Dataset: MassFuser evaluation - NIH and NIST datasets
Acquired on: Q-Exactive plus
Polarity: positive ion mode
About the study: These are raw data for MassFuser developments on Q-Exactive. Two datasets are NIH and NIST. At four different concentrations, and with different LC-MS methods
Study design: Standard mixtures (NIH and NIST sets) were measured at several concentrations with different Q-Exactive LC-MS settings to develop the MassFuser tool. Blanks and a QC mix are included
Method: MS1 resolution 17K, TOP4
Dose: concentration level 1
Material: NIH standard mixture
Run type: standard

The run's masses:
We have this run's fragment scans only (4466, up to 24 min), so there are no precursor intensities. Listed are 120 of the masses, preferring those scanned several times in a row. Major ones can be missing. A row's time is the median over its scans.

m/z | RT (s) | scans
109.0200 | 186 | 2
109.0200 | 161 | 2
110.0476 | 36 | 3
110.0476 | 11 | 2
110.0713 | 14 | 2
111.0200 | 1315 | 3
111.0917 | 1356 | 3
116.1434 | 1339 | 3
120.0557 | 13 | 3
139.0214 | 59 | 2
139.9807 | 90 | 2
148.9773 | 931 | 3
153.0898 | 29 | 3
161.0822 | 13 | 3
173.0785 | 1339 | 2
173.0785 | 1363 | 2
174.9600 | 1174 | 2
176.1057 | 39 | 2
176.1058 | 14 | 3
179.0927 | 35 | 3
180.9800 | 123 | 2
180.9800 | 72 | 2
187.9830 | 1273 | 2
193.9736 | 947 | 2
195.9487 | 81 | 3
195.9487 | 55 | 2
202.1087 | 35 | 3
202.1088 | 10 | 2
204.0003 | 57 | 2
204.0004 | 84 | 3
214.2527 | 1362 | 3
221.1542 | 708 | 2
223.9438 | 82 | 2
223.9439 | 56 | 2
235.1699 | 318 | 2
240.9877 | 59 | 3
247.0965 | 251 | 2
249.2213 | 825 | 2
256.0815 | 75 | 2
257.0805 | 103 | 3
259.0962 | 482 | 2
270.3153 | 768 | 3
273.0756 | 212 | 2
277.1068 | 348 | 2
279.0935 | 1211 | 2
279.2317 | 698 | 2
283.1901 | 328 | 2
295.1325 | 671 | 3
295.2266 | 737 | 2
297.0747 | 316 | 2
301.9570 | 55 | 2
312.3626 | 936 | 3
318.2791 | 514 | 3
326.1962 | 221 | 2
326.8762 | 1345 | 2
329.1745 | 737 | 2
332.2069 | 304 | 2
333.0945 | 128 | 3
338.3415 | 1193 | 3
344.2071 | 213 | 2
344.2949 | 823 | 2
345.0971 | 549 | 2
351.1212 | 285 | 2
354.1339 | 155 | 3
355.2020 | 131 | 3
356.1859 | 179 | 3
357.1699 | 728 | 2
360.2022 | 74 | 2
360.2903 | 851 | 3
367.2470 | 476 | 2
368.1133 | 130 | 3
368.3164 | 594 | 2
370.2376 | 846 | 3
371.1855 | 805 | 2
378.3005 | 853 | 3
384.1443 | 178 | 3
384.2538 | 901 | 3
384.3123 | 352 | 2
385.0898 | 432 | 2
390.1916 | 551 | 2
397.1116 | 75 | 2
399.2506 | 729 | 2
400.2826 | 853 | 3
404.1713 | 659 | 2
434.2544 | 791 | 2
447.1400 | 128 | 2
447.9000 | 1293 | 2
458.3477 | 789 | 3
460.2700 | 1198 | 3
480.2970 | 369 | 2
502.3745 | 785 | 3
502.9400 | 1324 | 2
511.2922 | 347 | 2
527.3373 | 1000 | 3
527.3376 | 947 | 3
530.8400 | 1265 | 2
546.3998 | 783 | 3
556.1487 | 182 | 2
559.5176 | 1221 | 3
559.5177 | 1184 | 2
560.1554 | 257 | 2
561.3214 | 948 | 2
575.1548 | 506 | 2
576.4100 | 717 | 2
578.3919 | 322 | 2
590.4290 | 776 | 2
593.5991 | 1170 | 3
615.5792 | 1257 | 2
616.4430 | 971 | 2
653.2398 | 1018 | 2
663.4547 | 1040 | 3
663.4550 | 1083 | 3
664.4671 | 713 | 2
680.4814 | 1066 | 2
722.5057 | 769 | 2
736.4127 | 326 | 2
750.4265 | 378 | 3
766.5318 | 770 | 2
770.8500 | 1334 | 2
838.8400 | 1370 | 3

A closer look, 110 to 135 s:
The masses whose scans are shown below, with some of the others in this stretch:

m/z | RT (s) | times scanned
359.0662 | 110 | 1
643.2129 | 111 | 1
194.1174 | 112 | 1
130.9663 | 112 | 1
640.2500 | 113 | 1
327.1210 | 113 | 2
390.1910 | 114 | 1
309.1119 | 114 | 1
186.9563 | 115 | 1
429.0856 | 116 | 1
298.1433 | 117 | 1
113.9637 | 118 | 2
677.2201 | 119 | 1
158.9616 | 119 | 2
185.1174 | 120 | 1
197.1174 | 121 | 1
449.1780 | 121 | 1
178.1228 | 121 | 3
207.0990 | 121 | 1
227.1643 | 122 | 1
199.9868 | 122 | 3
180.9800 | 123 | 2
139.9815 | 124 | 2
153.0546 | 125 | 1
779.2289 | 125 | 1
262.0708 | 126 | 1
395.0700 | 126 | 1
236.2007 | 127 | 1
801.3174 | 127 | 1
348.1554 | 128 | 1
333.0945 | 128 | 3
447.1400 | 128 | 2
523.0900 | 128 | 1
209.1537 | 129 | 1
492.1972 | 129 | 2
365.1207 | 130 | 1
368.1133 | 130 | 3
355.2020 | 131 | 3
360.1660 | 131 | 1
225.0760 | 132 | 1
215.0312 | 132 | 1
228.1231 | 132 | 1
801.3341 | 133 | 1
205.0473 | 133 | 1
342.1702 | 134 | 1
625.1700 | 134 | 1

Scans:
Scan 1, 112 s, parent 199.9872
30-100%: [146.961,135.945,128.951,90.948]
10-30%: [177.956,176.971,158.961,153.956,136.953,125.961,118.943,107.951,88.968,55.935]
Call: Reads as inorganic or metal-containing ion. (p = 0.80)

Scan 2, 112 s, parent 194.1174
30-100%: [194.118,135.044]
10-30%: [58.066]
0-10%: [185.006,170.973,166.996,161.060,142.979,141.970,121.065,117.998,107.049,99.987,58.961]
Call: Assigned product ions: 135.044 C8H7O2+, 121.065 C8H9O+, 107.049 C7H7O+, 58.066 C3H8N+. Ion C11H16NO2+, likely [M+H]+ of C11H15NO2; structure open. (p = 0.90)

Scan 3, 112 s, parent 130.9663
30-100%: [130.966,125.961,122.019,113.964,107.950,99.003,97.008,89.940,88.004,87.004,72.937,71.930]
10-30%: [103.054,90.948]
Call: Reads as iron adduct ion (FeC2H5NO2+). (p = 0.97)

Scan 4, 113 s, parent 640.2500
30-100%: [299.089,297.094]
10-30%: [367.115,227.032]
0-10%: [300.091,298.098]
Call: Candidate ion formulas, none certain: C32H38N3O11+, score 0.12. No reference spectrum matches.

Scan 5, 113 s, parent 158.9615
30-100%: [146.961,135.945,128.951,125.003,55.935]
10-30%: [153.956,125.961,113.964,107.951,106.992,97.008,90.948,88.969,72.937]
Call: Reads as salt cluster ion. (p = 0.80)

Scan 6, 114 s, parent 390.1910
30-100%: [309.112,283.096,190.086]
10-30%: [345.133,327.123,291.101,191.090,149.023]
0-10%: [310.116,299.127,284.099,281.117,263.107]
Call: Losses from the precursor: C2H7N to 345.133. Assigned product ions: 327.123 C19H19O5+, 309.112 C19H17O4+, 190.086 C11H12NO2+. Tentative composition C21H28NO6+. (p = 0.86)

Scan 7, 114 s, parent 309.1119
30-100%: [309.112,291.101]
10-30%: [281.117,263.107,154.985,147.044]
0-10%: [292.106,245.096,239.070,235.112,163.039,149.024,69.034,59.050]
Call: Fragment formulas: 291.101 C19H15O3+, 281.117 C18H17O3+, 263.107 C18H15O2+, 163.039 C9H7O3+, 147.044 C9H7O2+, 69.034 C4H5O+. Ion formula C19H17O4+; adduct and structure open. (p = 0.99)

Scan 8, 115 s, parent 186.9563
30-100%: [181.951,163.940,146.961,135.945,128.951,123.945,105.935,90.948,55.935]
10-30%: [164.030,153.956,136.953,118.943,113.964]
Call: Reads as inorganic or metal-containing ion. (p = 0.80)

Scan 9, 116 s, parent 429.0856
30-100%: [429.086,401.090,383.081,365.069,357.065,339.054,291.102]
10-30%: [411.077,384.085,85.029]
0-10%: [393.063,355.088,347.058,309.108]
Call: Losses from the precursor: CO to 401.090, CH2O2 to 383.081, CH2O2 + H2O to 365.069. Fragments with one fitting formula: 85.029 C4H5O2+. No confident formula. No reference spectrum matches.

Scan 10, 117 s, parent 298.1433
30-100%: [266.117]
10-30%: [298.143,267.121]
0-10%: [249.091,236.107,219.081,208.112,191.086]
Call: Losses from the precursor: CH4O to 266.117. Fragment formulas: 266.117 C17H16NO2+, 249.091 C17H13O2+, 219.081 C16H11O+. [M+H]+ of C18H19NO3; best candidate, uncertain: Erythraline, COC1C=CC2=CCN3CCc4cc5c(cc4C23C1)OCO5. (p = 0.65).
Structure candidates for C18H19NO3 [M+H]+, most likely first: Erythraline, COC1C=CC2=CCN3CCc4cc5c(cc4C23C1)OCO5: 65%; something else: 35%

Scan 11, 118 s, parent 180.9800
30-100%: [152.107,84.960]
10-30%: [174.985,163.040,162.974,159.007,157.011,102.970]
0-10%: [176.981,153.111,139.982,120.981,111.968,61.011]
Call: No confident formula. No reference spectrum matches.

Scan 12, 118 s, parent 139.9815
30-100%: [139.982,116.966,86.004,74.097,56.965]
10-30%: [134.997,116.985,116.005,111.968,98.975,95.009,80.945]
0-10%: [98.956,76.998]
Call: Reads as inorganic or metal-containing ion. This scan alone may not settle the call. (p = 0.74)

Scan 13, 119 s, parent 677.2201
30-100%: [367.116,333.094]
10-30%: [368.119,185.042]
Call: Fragments: 367.116 C19H20NaO6+, 333.094 C15H18NaO7+, 185.042 C6H10NaO5+. Tentative composition C34H38NaO13+. (p = 0.86)

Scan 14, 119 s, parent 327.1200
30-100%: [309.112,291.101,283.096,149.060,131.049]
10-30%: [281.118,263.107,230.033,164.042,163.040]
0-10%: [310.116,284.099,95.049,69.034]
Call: Fragments with one fitting formula: 95.049 C6H7O+, 69.034 C4H5O+. No confident formula. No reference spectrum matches.

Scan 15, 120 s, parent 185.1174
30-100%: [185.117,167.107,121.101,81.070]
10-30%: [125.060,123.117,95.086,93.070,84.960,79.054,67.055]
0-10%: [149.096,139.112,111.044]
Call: Peaks explained: 121.101 C9H13+, 81.070 C6H9+. Ion C10H17O3+, likely [M+H]+ of C10H16O3; structure open. (p = 0.93)

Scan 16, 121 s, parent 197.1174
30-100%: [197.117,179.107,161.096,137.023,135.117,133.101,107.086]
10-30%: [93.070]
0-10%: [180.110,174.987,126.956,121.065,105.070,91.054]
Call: The precursor loses H2O (water) to 179.107, H4O2 (two waters) to 161.096. [M+H]+ of Loliolide (C11H16O3); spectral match. CC1(C)CC(O)CC2(C)OC(=O)C=C12. Class: Organoheterocyclic compounds > Benzofurans.

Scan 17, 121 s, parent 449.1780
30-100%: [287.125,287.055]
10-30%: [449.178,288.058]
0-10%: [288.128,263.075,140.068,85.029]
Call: Losses from the precursor: C6H10O5 to 287.125. Fragments with one fitting formula: 85.029 C4H5O2+. No confident formula. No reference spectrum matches.

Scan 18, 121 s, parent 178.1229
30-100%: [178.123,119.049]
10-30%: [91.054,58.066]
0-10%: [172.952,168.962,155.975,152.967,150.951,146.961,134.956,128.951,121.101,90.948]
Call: Losses from the precursor: C3H9N to 119.049. Ion C11H16NO+, likely [M+H]+ of C11H15NO; structure open. This scan alone may not settle the call. (p = 0.87)

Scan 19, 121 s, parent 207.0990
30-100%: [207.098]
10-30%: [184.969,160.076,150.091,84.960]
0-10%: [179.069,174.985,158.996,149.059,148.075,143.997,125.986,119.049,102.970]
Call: Appears at about the same time as scan 15, and together they fit one molecule, C10H16O3, as [M+H]+ there and [M+Na]+ here. That would make the ion C10H16NaO3+.

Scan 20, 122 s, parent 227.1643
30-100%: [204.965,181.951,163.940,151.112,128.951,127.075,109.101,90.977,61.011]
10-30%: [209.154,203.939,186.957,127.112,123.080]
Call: Assigned ions: 151.112 C10H15O+, 109.101 C8H13+. Ion C13H23O3+, likely [M+H]+ of C13H22O3; structure open. (p = 0.94)

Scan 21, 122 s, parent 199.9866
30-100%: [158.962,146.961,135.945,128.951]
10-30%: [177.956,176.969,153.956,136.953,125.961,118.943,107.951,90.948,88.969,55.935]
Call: Reads as inorganic or metal-containing ion. (p = 0.80)

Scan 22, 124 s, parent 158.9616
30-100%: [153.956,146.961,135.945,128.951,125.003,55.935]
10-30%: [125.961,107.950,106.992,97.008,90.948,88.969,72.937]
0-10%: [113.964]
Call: Reads as salt cluster ion. (p = 0.80)

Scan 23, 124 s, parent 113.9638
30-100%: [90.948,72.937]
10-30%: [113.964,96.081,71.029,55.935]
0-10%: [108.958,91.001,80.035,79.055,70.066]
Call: Reads as iron adduct ion (FeC2H4NO+). (p = 0.97)

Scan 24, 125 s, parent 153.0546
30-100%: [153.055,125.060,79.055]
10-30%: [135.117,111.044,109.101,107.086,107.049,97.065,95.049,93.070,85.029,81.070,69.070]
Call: Assigned product ions: 125.060 C7H9O2+, 111.044 C6H7O2+, 107.049 C7H7O+, 97.065 C6H9O+, 81.070 C6H9+, 79.055 C6H7+. Ion formula C8H9O3+; adduct and structure open. (p = 1.00)

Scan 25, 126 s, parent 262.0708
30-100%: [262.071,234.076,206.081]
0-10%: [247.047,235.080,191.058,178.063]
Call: Assigned ions: 234.076 C12H12NO4+, 206.081 C11H12NO3+. Ion formula C13H12NO5+; adduct and structure open. (p = 0.98)

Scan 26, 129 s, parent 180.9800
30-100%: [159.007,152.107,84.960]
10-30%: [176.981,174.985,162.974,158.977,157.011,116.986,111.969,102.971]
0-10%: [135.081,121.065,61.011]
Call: No confident formula. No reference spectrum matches.

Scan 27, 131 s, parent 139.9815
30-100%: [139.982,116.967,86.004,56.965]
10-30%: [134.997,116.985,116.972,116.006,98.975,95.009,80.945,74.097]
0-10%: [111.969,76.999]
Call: Reads as inorganic or metal-containing ion. This scan alone may not settle the call. (p = 0.76)

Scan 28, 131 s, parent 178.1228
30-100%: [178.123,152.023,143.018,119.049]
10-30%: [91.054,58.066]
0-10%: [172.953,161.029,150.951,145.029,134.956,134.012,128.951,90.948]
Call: Losses from the precursor: C3H9N to 119.049. Peaks explained: 119.049 C8H7O+, 91.054 C7H7+, 58.066 C3H8N+. Ion C11H16NO+, likely [M]+ of C11H16NO; structure open.

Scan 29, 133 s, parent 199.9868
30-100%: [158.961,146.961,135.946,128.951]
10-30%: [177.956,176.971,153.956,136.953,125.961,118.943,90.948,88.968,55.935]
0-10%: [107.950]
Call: Reads as inorganic or metal-containing ion. (p = 0.80)

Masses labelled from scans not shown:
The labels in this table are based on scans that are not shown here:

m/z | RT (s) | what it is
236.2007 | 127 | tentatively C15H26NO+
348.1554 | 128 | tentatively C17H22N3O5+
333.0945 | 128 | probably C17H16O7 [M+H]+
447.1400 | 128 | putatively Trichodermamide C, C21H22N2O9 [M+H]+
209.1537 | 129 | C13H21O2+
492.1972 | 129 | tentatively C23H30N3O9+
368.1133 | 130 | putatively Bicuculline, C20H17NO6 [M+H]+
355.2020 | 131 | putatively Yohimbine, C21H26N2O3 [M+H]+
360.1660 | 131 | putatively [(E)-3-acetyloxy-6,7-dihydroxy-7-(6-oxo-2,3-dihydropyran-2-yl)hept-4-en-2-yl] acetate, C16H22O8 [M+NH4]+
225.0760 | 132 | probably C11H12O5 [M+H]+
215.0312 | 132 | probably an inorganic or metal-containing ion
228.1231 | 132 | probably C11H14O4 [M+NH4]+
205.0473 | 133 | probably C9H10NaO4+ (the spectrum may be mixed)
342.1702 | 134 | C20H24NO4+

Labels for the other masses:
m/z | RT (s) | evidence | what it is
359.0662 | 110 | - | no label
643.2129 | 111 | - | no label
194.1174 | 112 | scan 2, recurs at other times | probably C11H15NO2 [M+H]+ (perhaps background, or a peak's tail)
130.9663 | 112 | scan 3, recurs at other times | probably an iron adduct ion (perhaps background, or a peak's tail)
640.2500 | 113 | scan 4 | no label
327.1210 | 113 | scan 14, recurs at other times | no label (perhaps background, or a peak's tail)
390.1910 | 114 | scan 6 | tentatively C21H28NO6+
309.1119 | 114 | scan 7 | C19H17O4+
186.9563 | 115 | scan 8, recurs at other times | probably an inorganic or metal-containing ion (perhaps background, or a peak's tail)
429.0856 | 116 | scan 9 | no label
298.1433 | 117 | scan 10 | tentatively Erythraline, C18H19NO3 [M+H]+
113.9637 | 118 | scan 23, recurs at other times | probably an iron adduct ion (perhaps background, or a peak's tail)
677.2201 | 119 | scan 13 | tentatively C34H38NaO13+
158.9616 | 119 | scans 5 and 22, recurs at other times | probably a salt cluster ion (perhaps background, or a peak's tail)
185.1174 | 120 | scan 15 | probably C10H16O3 [M+H]+
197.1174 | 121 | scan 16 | putatively Loliolide, C11H16O3 [M+H]+
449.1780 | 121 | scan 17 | no label
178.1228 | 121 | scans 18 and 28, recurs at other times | probably C11H15NO [M+H]+ (perhaps background, or a peak's tail)
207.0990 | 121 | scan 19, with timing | probably [M+Na]+ of the molecule that gives 185.1174 (C10H16O3)
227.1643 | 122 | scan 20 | probably C13H22O3 [M+H]+
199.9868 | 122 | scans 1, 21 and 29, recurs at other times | probably an inorganic or metal-containing ion (perhaps background, or a peak's tail)
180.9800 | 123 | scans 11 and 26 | no label
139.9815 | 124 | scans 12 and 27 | probably an inorganic or metal-containing ion
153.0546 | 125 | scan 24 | C8H9O3+
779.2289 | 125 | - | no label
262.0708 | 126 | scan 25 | C13H12NO5+
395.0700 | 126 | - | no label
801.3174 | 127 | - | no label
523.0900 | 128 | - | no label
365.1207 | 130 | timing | probably [M+Na]+ of the molecule that gives 360.1660 (C16H22O8)
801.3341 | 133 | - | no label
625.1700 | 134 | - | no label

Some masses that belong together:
- At 120 s, 2 masses probably come from one molecule, C10H16O3: 185.1174 [M+H]+ and 207.0990 [M+Na]+.
- At 131 s, 2 masses probably come from one molecule, putatively [(E)-3-acetyloxy-6,7-dihydroxy-7-(6-oxo-2,3-dihydropyran-2-yl)hept-4-en-2-yl] acetate (C16H22O8): 360.1660 [M+NH4]+ and 365.1207 [M+Na]+.